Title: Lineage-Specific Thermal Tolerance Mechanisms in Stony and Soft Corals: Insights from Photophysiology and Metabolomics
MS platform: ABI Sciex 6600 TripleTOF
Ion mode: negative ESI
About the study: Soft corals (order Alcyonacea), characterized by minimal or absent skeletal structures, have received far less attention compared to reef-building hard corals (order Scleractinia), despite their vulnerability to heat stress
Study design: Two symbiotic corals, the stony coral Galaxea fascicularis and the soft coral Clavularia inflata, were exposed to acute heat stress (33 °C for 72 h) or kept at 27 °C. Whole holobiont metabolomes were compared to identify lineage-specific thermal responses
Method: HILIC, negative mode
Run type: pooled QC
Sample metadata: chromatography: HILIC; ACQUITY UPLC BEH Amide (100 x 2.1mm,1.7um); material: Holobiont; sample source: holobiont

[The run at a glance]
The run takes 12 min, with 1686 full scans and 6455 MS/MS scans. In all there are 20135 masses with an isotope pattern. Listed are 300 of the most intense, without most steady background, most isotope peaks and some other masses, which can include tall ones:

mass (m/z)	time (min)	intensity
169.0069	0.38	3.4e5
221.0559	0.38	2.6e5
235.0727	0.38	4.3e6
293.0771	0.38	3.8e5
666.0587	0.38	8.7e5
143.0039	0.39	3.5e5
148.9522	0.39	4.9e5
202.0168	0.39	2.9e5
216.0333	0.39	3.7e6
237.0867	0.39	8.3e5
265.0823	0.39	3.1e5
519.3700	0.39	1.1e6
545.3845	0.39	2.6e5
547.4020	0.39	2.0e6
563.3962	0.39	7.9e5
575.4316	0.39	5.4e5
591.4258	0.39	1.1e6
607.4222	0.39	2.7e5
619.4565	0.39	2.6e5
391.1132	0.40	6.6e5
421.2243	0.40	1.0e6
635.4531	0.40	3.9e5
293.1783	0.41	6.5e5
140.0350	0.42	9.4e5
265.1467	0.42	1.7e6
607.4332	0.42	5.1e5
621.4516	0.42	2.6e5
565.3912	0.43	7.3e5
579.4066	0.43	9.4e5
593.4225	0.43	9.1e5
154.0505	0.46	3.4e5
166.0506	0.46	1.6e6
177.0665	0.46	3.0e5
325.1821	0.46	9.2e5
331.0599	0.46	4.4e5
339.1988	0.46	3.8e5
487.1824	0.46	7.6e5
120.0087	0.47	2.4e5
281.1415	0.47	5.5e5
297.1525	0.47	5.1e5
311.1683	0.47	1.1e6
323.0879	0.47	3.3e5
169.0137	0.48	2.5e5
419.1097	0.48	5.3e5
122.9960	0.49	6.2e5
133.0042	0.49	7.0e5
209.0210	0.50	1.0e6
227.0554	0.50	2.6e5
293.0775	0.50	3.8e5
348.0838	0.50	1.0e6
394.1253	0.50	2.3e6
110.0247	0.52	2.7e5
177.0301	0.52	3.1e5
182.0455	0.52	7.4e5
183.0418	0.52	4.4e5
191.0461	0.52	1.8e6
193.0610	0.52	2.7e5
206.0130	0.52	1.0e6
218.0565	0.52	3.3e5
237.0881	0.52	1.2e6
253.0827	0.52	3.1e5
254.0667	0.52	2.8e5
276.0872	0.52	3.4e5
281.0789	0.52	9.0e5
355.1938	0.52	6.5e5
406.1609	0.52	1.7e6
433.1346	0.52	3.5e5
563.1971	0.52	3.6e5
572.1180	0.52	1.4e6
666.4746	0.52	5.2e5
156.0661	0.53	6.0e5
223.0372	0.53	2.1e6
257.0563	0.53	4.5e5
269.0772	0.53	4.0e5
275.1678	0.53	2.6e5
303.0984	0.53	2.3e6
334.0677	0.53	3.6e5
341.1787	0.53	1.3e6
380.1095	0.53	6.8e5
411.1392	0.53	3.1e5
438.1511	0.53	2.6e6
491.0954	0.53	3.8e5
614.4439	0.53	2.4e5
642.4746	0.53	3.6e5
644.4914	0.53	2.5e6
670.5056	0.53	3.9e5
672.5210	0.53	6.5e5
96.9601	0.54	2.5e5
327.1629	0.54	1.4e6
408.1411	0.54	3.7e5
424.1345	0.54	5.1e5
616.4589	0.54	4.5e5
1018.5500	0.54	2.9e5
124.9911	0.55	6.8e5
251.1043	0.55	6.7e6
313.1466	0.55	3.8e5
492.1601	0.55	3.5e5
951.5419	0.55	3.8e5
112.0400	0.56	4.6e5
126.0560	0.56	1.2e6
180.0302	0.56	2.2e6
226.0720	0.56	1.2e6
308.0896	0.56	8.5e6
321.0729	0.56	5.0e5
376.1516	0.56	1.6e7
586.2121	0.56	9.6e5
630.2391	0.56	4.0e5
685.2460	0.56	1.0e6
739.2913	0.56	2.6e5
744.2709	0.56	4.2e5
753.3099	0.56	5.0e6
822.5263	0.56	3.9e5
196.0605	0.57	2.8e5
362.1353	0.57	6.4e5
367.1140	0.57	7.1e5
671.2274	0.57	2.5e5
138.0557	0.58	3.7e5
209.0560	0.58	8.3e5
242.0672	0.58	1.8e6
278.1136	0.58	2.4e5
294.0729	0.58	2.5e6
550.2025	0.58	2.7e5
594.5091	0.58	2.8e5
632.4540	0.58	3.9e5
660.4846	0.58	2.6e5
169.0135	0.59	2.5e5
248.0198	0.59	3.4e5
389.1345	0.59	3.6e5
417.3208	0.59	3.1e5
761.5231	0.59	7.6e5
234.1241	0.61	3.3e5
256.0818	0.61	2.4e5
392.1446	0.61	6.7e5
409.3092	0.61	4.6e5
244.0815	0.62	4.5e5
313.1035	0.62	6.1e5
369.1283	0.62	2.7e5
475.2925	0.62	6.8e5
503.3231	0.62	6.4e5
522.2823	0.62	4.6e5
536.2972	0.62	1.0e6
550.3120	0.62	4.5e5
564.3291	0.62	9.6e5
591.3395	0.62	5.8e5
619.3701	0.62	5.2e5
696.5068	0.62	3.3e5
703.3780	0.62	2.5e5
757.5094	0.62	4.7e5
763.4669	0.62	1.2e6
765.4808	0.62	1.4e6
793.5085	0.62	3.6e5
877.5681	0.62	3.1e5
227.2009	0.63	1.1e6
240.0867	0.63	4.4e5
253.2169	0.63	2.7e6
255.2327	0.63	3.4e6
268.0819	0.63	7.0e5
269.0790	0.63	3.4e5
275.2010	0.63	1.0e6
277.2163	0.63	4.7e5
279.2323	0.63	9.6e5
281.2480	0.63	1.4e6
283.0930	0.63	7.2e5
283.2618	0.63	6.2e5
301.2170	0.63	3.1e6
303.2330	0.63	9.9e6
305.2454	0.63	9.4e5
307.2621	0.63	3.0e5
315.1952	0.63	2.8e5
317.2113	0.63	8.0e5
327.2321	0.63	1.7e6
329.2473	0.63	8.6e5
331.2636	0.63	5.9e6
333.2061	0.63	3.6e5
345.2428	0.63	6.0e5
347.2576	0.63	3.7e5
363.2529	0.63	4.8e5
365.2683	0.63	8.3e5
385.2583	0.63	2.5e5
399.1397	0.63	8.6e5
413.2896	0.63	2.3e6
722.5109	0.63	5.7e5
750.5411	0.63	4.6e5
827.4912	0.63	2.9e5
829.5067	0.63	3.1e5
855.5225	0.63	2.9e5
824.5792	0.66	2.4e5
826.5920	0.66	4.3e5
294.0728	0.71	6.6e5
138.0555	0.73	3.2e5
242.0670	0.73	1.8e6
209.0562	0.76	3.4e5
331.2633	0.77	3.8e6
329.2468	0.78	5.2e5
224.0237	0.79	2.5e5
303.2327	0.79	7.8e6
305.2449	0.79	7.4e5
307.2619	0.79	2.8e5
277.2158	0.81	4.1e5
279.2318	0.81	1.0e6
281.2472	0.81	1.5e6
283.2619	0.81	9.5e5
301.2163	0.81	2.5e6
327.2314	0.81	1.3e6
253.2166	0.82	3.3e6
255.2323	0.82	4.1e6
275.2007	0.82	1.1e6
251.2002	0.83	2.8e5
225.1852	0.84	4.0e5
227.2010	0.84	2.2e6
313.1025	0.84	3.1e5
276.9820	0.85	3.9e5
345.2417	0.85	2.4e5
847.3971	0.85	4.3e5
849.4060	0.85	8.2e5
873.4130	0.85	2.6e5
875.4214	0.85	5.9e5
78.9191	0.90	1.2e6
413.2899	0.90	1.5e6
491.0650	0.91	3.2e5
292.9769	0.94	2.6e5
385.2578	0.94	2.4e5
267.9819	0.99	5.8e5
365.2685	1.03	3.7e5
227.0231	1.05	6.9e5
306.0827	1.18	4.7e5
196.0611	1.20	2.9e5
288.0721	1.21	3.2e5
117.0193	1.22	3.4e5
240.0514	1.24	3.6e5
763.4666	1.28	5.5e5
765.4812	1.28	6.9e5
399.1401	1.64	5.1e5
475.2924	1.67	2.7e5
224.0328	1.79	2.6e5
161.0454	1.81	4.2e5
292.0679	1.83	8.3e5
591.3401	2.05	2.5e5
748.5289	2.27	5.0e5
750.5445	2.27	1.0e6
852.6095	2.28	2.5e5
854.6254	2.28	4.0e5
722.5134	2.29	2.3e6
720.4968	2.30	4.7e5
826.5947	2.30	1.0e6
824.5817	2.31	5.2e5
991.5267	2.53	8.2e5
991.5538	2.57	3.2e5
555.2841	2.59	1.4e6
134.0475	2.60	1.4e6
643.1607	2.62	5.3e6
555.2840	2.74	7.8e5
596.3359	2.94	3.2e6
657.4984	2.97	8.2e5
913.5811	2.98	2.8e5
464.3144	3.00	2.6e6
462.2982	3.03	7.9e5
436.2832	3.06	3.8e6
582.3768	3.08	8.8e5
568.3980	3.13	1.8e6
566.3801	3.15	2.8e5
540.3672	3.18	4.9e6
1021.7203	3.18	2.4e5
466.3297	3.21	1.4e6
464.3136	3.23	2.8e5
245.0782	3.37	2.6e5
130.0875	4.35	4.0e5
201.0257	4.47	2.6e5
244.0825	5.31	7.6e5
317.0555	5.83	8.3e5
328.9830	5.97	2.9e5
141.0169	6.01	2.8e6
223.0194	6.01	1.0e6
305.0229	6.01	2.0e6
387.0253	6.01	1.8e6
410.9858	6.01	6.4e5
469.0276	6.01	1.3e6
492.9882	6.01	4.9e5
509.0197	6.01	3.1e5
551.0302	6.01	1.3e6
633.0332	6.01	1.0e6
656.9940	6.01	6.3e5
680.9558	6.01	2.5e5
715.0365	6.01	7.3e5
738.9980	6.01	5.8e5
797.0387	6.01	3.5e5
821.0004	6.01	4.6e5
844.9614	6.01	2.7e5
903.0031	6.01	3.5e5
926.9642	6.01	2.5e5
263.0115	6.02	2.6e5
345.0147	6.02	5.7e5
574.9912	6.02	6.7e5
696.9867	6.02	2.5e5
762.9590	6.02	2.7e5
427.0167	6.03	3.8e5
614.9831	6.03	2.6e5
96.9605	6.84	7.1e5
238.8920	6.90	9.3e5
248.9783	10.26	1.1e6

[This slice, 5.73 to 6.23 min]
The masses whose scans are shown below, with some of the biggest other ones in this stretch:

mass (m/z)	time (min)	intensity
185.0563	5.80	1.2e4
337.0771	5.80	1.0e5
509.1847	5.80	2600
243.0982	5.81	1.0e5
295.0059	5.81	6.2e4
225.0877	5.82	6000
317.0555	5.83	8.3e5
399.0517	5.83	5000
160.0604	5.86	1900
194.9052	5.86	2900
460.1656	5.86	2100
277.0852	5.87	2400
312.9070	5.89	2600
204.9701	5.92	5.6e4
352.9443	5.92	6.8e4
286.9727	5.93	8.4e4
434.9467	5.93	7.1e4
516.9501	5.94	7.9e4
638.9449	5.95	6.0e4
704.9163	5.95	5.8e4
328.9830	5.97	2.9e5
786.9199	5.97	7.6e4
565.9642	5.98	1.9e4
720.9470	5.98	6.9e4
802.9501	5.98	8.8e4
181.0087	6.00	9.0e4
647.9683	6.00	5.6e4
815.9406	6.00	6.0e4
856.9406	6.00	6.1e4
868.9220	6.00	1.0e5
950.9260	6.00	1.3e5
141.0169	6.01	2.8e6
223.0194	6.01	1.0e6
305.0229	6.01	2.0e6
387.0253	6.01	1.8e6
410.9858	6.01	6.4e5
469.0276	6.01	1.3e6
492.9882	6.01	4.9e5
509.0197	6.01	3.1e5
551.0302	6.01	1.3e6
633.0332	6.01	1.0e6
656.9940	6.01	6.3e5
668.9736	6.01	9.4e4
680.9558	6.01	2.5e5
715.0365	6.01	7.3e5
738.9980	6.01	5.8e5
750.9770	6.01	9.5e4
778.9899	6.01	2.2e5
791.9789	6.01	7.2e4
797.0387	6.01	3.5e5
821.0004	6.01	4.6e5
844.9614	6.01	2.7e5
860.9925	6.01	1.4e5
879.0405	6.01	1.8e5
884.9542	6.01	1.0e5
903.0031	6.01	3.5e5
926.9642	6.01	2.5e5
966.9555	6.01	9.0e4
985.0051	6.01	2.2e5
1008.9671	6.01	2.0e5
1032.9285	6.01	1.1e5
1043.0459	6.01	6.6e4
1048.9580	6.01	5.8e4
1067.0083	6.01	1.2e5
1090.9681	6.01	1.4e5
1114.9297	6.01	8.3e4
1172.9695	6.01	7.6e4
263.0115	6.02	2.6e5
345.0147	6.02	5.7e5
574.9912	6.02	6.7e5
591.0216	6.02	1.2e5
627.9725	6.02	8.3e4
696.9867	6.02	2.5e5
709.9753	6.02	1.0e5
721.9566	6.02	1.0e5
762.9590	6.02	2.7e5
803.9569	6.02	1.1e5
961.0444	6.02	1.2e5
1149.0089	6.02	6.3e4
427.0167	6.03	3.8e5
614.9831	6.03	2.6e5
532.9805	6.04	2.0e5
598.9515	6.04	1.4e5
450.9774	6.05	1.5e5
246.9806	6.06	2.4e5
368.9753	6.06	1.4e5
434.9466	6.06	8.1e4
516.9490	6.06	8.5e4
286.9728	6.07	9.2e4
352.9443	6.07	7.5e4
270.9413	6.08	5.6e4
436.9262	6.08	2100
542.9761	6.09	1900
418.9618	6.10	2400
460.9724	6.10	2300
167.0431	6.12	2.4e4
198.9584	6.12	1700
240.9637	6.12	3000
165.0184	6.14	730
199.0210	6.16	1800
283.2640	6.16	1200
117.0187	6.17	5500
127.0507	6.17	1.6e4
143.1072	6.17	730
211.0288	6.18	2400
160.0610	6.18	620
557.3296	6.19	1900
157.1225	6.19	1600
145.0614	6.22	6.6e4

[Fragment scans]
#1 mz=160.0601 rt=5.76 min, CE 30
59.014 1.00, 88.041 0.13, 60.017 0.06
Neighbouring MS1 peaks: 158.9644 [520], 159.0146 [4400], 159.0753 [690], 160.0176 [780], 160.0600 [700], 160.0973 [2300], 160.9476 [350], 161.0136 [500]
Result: C6H10NO4-; most likely C6H11NO4 as [M-H]-. No structure assigned. Estimated probability 0.77. The spectrum may be mixed.
Assigned peaks:
88.041 C3H6NO2-
59.014 C2H3O2-

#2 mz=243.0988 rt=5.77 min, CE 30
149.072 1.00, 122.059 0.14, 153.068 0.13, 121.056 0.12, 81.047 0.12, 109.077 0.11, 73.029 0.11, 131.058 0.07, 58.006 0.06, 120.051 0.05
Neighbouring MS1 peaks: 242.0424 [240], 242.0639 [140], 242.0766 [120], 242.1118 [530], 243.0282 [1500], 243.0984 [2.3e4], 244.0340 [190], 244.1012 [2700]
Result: Ion formula probably C10H15N2O5-. Estimated probability 0.53.
Assigned peaks:
153.068 C7H9N2O2-
149.072 C8H9N2O-
109.077 C6H9N2-
81.047 C4H5N2-
73.029 C3H5O2-

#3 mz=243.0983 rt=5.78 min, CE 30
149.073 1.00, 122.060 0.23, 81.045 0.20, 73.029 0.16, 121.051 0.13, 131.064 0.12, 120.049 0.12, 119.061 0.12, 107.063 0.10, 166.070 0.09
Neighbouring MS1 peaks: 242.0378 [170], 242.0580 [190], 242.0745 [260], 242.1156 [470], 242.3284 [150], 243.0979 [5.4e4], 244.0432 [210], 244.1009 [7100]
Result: Ion formula probably C10H15N2O5-. Estimated probability 0.53.
Assigned peaks:
149.073 C8H9N2O-
122.060 C7H8NO-
121.051 C4H9O4-
119.061 C7H7N2-
81.045 C4H5N2-
73.029 C3H5O2-

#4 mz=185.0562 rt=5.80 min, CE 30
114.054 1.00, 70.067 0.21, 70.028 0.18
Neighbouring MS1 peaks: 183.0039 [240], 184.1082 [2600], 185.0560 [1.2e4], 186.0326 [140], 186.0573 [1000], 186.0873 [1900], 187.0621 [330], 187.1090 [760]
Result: Ion formula probably C7H9N2O4-. Much of the strong signal is not assigned to this ion.

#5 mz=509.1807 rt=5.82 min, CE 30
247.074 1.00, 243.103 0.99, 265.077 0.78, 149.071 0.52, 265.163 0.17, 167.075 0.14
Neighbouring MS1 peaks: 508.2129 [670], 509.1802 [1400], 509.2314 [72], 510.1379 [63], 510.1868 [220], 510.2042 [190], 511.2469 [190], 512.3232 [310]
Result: Ranked ion formulas (unconfirmed): C20H33N2O11S- 0.24.

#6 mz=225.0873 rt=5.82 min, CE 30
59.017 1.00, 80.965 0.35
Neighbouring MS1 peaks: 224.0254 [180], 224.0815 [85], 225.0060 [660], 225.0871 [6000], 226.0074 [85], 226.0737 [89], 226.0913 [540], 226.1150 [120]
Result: The ion is C10H13N2O4-. A better scan would help confirm this. Much of the strong signal is not assigned to this ion.

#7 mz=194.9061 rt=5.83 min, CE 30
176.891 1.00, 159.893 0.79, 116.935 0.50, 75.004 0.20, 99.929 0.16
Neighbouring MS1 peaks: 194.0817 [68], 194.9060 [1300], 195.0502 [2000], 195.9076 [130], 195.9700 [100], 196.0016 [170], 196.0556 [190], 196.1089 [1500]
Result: Reads as inorganic or metal-containing ion. A better scan would help confirm this. Estimated probability 0.78. The spectrum may be mixed.

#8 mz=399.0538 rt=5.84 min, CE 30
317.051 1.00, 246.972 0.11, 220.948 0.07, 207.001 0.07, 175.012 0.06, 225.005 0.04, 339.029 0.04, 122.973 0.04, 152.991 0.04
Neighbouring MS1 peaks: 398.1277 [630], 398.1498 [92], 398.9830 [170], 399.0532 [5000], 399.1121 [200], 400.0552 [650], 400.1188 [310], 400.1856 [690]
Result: Ranked ion formulas (unconfirmed): C10H16N4O11P- 0.21.

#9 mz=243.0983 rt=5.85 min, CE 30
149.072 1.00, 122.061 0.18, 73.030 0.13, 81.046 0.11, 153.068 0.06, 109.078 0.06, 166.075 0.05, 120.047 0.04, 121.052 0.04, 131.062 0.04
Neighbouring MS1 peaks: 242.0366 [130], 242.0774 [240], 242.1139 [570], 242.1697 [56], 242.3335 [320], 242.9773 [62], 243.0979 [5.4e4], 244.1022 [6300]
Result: Ion formula probably C10H15N2O5-. Estimated probability 0.53.
Assigned peaks:
153.068 C7H9N2O2-
149.072 C8H9N2O-
122.061 C7H8NO-
109.078 C6H9N2-
81.046 C4H5N2-
73.030 C3H5O2-

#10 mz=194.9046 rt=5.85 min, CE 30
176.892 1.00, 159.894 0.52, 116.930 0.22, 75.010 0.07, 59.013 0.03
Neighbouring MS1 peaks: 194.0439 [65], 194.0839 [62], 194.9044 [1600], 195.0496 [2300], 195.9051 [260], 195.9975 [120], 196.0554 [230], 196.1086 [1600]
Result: Reads as inorganic or metal-containing ion. Estimated probability 0.80. The spectrum may be mixed.

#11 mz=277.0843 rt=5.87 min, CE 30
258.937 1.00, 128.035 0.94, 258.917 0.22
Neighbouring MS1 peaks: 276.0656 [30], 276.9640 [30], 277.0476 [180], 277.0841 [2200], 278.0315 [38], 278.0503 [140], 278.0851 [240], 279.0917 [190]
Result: Ion formula probably C10H17N2O5S-. A better scan would help confirm this. Much of the strong signal is not assigned to this ion.

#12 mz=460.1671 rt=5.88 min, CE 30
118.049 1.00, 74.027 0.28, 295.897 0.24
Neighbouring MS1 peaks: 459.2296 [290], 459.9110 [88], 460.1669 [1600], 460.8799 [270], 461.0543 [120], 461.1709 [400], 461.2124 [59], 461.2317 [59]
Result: Ion formula probably C16H30NO14-. This ion alone may not settle the call.

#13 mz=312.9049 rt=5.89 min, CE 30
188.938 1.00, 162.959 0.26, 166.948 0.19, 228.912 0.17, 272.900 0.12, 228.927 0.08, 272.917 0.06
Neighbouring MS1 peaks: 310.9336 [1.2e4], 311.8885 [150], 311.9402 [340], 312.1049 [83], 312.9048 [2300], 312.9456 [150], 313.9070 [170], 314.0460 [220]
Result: Reads as inorganic or metal-containing ion. Estimated probability 0.80.

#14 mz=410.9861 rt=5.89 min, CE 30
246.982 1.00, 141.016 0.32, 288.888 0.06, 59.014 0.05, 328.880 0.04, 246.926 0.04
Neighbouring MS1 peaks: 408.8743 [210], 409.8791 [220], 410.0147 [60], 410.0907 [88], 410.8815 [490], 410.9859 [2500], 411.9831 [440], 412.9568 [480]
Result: Reads as inorganic or metal-containing ion. Estimated probability 0.80.

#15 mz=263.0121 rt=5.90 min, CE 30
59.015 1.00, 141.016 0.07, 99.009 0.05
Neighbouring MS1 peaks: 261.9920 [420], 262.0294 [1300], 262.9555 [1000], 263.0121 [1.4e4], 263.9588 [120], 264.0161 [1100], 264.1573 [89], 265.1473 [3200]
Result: Probably not a sample metabolite as such: salt cluster ion, C6H10O7Na3-. Estimated probability 0.97.

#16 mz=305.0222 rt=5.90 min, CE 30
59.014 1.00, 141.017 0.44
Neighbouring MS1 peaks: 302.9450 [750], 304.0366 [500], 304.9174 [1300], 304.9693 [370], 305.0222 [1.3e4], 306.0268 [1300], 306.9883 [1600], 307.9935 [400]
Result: Probably not a sample metabolite as such: salt cluster ion, C8H12O8Na3-. Estimated probability 0.97.

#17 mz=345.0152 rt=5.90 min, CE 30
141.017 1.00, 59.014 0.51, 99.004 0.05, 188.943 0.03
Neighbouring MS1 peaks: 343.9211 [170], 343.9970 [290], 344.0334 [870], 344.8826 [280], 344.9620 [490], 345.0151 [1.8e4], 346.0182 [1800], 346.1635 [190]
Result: Probably not a sample metabolite as such: salt cluster ion, C8H13O9Na4-. Estimated probability 0.91.

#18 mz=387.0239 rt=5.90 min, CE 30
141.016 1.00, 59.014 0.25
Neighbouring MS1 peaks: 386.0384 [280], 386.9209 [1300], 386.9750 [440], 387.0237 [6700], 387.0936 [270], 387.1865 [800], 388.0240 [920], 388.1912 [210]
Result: Probably not a sample metabolite as such: salt cluster ion, C10H15O10Na4-. A better scan would help confirm this. Estimated probability 0.87.

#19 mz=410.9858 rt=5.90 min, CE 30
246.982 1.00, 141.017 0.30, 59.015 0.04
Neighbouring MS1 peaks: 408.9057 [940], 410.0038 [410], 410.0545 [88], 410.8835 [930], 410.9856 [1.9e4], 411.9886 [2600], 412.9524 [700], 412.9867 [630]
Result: Reads as inorganic or metal-containing ion. A better scan would help confirm this. Estimated probability 0.78.

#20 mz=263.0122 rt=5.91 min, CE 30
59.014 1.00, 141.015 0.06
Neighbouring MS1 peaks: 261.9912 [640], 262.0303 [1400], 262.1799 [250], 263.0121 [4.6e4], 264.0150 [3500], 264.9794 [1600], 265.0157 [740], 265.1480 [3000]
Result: Probably not a sample metabolite as such: salt cluster ion, C6H10O7Na3-. Estimated probability 0.97.

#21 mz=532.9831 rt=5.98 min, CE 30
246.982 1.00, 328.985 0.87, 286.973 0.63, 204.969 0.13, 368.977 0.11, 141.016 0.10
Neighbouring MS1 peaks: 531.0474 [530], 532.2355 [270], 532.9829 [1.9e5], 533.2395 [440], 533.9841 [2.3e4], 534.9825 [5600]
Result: Reads as inorganic or metal-containing ion. Estimated probability 0.80.

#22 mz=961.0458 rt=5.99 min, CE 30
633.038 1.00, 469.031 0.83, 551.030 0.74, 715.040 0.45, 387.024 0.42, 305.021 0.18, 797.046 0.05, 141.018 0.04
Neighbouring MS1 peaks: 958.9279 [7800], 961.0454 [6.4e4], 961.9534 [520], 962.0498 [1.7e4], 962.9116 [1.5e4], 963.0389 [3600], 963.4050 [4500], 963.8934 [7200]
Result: Probably not a sample metabolite as such: salt cluster ion, C24H36O24Na11-. Estimated probability 0.71.

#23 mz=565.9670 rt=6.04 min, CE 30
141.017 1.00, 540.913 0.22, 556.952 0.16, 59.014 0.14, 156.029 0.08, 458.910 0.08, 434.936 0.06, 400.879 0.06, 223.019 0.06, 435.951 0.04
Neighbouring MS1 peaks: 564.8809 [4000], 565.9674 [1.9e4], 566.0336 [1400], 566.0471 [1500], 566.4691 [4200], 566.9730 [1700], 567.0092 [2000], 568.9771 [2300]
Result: Low-mass fragments fit 59.014 C2H3O2-. Ranked ion formulas (unconfirmed): C12H14N3O19P2- 0.16.

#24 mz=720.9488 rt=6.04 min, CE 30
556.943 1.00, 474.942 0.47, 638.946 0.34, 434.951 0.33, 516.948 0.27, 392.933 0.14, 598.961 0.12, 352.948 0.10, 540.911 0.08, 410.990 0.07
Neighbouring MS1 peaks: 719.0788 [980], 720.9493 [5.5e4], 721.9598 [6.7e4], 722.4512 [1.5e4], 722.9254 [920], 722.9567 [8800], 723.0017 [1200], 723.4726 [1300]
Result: Probably not a sample metabolite as such: salt cluster ion, C14H25O19PNa5K2-. Estimated probability 0.93.

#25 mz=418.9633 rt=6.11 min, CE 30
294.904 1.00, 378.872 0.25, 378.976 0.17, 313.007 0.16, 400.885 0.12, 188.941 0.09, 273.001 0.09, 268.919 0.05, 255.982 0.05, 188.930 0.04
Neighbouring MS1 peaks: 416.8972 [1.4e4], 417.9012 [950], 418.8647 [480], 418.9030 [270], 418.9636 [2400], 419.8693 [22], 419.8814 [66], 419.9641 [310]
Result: Reads as inorganic or metal-containing ion. Estimated probability 0.80.

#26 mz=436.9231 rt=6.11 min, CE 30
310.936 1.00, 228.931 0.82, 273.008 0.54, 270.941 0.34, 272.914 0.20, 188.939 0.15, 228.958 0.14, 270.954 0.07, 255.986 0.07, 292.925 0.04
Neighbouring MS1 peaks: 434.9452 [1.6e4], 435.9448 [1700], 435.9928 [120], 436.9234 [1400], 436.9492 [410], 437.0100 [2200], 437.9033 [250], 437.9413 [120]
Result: Reads as inorganic or metal-containing ion. Estimated probability 0.80. The spectrum may be mixed.

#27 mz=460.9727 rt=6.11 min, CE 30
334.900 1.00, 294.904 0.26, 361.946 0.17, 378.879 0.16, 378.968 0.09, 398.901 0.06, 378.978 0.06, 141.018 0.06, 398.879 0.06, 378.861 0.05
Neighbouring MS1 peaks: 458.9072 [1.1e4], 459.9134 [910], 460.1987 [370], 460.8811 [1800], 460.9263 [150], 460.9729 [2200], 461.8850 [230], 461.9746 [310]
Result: Reads as inorganic or metal-containing ion. Estimated probability 0.80.

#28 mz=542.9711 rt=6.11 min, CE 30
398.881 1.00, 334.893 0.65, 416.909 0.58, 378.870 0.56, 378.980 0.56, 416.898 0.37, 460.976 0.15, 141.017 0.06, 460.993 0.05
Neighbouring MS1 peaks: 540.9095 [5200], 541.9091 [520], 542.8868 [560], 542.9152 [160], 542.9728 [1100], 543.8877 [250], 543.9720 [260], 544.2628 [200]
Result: Reads as inorganic or metal-containing ion. A better scan would help confirm this. Estimated probability 0.78.

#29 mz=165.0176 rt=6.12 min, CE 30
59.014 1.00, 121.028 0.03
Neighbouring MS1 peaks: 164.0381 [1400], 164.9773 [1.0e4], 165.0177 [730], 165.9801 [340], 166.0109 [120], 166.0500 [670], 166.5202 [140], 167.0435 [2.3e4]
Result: The ion is C8H5O4-. A better scan would help confirm this. The spectrum may be mixed.

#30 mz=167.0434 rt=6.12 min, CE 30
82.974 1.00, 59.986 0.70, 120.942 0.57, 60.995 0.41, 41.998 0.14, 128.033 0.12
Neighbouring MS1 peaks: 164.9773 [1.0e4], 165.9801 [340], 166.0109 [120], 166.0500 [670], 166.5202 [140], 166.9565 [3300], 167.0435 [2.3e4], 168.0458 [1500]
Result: [M+Na-2H]- of C5H10N2O3, probably Glutamine, NC(=O)CCC(N)C(=O)O. This ion alone may not settle the call. Estimated probability 0.74.
Assigned peaks:
128.033 C3H7NNaO3-
82.974 CNaO3-
41.998 CNO- cyanate

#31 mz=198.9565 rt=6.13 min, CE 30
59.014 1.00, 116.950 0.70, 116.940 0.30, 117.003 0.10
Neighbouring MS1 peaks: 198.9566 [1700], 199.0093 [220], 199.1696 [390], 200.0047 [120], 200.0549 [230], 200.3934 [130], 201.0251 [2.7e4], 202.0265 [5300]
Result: Ion formula probably C5H5Cl2O4-. Estimated probability 0.57.
Assigned peaks:
116.950 CH3Cl2O2-
59.014 C2H3O2-

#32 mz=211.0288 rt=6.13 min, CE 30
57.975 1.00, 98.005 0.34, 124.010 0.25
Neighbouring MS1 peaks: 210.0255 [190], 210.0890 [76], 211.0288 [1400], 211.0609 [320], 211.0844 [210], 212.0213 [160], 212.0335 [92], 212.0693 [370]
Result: Ion formula probably C7H7N4O2S-. Estimated probability 0.52.
Assigned peaks:
57.975 CNS-

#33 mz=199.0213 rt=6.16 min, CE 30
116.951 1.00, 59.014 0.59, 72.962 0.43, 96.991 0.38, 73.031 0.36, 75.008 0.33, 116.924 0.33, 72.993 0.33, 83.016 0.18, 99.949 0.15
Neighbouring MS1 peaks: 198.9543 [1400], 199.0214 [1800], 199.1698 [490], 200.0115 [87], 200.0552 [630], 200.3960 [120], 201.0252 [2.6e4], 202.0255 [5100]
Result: Low-mass fragments fit 75.008 C2H3O3-, 73.031 C3H5O2-, 72.993 C2HO3-, 59.014 C2H3O2-. The spectrum may be mixed.

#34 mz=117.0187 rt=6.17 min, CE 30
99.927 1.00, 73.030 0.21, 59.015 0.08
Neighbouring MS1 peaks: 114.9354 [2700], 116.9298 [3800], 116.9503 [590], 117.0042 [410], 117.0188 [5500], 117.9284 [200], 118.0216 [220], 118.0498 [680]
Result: The ion is C4H5O4-. Much of the strong signal is not assigned to this ion.

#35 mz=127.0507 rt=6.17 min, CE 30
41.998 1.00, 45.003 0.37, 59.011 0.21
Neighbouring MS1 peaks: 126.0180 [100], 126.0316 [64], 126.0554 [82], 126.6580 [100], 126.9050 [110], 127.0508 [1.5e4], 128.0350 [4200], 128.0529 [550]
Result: C5H7N2O2-; most likely C5H8N2O2 as [M-H]-. No structure assigned. A better scan would help confirm this. Estimated probability 0.70.
Assigned peaks:
41.998 CNO-
Possible structures for C5H8N2O2 [M-H]- (probability):
5,6-dihydro thymine, CC1CNC(=O)NC1=O (12%)
5,5-Dimethylhydantoin, CC1(C)NC(=O)NC1=O (7%)
something else (81%)

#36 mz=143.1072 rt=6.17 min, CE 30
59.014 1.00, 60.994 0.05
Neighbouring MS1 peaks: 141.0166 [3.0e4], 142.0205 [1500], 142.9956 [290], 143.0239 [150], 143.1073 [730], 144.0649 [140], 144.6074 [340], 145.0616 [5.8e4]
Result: C8H15O2-; most likely C8H16O2 as [M-H]-. No structure assigned. A better scan would help confirm this. Estimated probability 0.73. The spectrum may be mixed.
Assigned peaks:
59.014 C2H3O2-
Possible structures for C8H16O2 [M-H]- (probability):
Hexyl acetate, CCCCCCOC(C)=O (23%)
something else (77%)

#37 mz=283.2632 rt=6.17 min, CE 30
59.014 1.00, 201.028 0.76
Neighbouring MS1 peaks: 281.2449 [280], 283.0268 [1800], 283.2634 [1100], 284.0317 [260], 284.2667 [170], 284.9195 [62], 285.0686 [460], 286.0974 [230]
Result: C18H35O2-; most likely C18H36O2 as [M-H]-. No structure assigned. Estimated probability 0.89. Class: Fatty Acyls. The spectrum may be mixed.
Assigned peaks:
59.014 C2H3O2-

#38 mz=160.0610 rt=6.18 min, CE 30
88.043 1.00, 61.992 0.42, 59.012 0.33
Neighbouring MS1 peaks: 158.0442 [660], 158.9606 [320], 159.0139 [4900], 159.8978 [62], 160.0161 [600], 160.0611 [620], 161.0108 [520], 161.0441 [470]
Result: C6H10NO4-; most likely C6H11NO4 as [M-H]-. No structure assigned. Much of the strong signal is not assigned to this ion. The spectrum may be mixed.

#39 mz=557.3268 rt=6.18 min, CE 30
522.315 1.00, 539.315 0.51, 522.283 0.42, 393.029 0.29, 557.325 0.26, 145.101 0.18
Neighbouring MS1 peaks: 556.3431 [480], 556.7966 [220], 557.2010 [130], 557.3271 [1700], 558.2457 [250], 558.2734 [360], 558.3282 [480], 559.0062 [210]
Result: Precursor loses H2O to 539.315. Ranked ion formulas (unconfirmed): C24H49N2O12- 0.23.

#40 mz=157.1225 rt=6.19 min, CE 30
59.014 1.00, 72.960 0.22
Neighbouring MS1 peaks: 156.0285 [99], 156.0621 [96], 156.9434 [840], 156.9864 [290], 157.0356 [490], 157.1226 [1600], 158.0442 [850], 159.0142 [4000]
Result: C9H17O2-; most likely C9H18O2 as [M-H]-. No structure assigned. A better scan would help confirm this. Estimated probability 0.78. The spectrum may be mixed.
Assigned peaks:
59.014 C2H3O2-
Possible structures for C9H18O2 [M-H]- (probability):
Heptyl acetate, CCCCCCCOC(C)=O (29%)
something else (71%)

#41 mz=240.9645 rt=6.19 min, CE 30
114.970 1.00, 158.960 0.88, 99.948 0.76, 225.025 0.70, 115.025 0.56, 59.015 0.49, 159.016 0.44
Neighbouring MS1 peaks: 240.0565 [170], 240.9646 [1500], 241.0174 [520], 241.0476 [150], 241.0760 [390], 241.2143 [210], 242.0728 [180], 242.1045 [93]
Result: Probably not a sample metabolite as such: iron adduct ion, FeC4H9O8-. Estimated probability 0.50.

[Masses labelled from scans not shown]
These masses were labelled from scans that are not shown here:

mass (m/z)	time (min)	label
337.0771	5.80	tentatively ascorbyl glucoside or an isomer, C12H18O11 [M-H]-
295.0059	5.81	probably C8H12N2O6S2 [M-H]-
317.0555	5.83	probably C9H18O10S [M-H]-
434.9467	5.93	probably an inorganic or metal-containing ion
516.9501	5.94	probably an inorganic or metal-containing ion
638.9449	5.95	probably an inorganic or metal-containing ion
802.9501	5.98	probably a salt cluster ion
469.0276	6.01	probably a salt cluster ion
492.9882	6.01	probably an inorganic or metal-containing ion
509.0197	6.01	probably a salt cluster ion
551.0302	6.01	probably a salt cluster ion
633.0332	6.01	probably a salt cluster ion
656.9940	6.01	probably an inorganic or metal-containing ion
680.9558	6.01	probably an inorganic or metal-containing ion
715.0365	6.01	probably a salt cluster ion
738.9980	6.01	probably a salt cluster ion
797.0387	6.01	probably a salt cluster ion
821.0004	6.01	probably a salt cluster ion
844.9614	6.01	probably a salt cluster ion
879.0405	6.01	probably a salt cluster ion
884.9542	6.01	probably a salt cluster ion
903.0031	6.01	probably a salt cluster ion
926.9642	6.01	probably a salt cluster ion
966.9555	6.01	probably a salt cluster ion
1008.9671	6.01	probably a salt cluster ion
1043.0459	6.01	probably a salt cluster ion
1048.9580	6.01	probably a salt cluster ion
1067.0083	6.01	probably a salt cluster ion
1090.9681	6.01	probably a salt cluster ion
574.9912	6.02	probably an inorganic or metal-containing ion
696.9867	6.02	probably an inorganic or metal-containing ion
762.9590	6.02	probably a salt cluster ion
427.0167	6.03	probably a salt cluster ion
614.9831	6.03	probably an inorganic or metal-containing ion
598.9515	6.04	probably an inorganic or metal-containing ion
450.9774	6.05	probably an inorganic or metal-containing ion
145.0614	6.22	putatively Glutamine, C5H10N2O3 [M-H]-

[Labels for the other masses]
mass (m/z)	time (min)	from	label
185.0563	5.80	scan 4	tentatively C7H9N2O4- (the spectrum may be mixed)
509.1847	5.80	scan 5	not assigned
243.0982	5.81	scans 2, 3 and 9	tentatively C10H15N2O5-
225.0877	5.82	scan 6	probably C10H13N2O4- (the spectrum may be mixed)
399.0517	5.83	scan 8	not assigned
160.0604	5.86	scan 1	probably C6H11NO4 [M-H]- (the spectrum may be mixed)
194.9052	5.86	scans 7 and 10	probably an inorganic or metal-containing ion
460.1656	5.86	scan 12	tentatively C16H30NO14-
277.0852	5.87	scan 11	tentatively C10H17N2O5S- (the spectrum may be mixed)
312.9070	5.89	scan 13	probably an inorganic or metal-containing ion
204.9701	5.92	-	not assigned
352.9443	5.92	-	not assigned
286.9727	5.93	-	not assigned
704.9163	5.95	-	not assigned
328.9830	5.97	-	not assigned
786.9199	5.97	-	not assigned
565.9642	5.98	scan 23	not assigned
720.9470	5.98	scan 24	probably a salt cluster ion
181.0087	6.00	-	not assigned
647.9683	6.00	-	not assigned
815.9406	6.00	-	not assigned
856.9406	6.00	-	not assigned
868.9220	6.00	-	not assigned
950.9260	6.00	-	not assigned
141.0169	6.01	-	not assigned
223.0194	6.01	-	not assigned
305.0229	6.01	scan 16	probably a salt cluster ion
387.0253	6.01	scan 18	probably a salt cluster ion
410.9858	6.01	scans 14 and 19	probably an inorganic or metal-containing ion
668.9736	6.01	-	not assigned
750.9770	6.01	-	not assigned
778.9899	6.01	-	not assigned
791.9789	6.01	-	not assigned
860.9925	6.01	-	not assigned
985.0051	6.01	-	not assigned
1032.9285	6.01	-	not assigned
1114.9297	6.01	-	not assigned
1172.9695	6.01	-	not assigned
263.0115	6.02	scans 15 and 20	probably a salt cluster ion
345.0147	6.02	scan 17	probably a salt cluster ion
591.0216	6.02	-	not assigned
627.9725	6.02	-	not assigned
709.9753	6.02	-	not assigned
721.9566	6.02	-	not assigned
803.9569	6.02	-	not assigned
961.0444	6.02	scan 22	probably a salt cluster ion
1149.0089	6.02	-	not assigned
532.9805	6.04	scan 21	probably an inorganic or metal-containing ion
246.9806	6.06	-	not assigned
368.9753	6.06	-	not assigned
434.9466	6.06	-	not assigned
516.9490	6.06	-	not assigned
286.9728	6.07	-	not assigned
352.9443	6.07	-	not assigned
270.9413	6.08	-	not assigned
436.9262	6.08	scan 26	probably an inorganic or metal-containing ion
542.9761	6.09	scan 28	probably an inorganic or metal-containing ion
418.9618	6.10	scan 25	probably an inorganic or metal-containing ion
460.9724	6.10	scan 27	probably an inorganic or metal-containing ion
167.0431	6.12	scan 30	likely Glutamine, C5H10N2O3 [M+Na-2H]-
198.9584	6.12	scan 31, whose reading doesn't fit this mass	not assigned
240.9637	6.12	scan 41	probably an iron adduct ion
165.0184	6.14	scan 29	probably C8H5O4- (the spectrum may be mixed)
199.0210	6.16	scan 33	not assigned
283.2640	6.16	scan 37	probably C18H36O2 [M-H]- (the spectrum may be mixed)
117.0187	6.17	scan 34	probably C4H5O4- (the spectrum may be mixed)
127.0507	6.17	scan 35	probably C5H8N2O2 [M-H]-
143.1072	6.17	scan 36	probably C8H16O2 [M-H]- (the spectrum may be mixed)
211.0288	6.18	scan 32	tentatively C7H7N4O2S-
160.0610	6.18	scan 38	probably C6H11NO4 [M-H]- (the spectrum may be mixed)
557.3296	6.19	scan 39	not assigned
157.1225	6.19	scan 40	probably C9H18O2 [M-H]- (the spectrum may be mixed)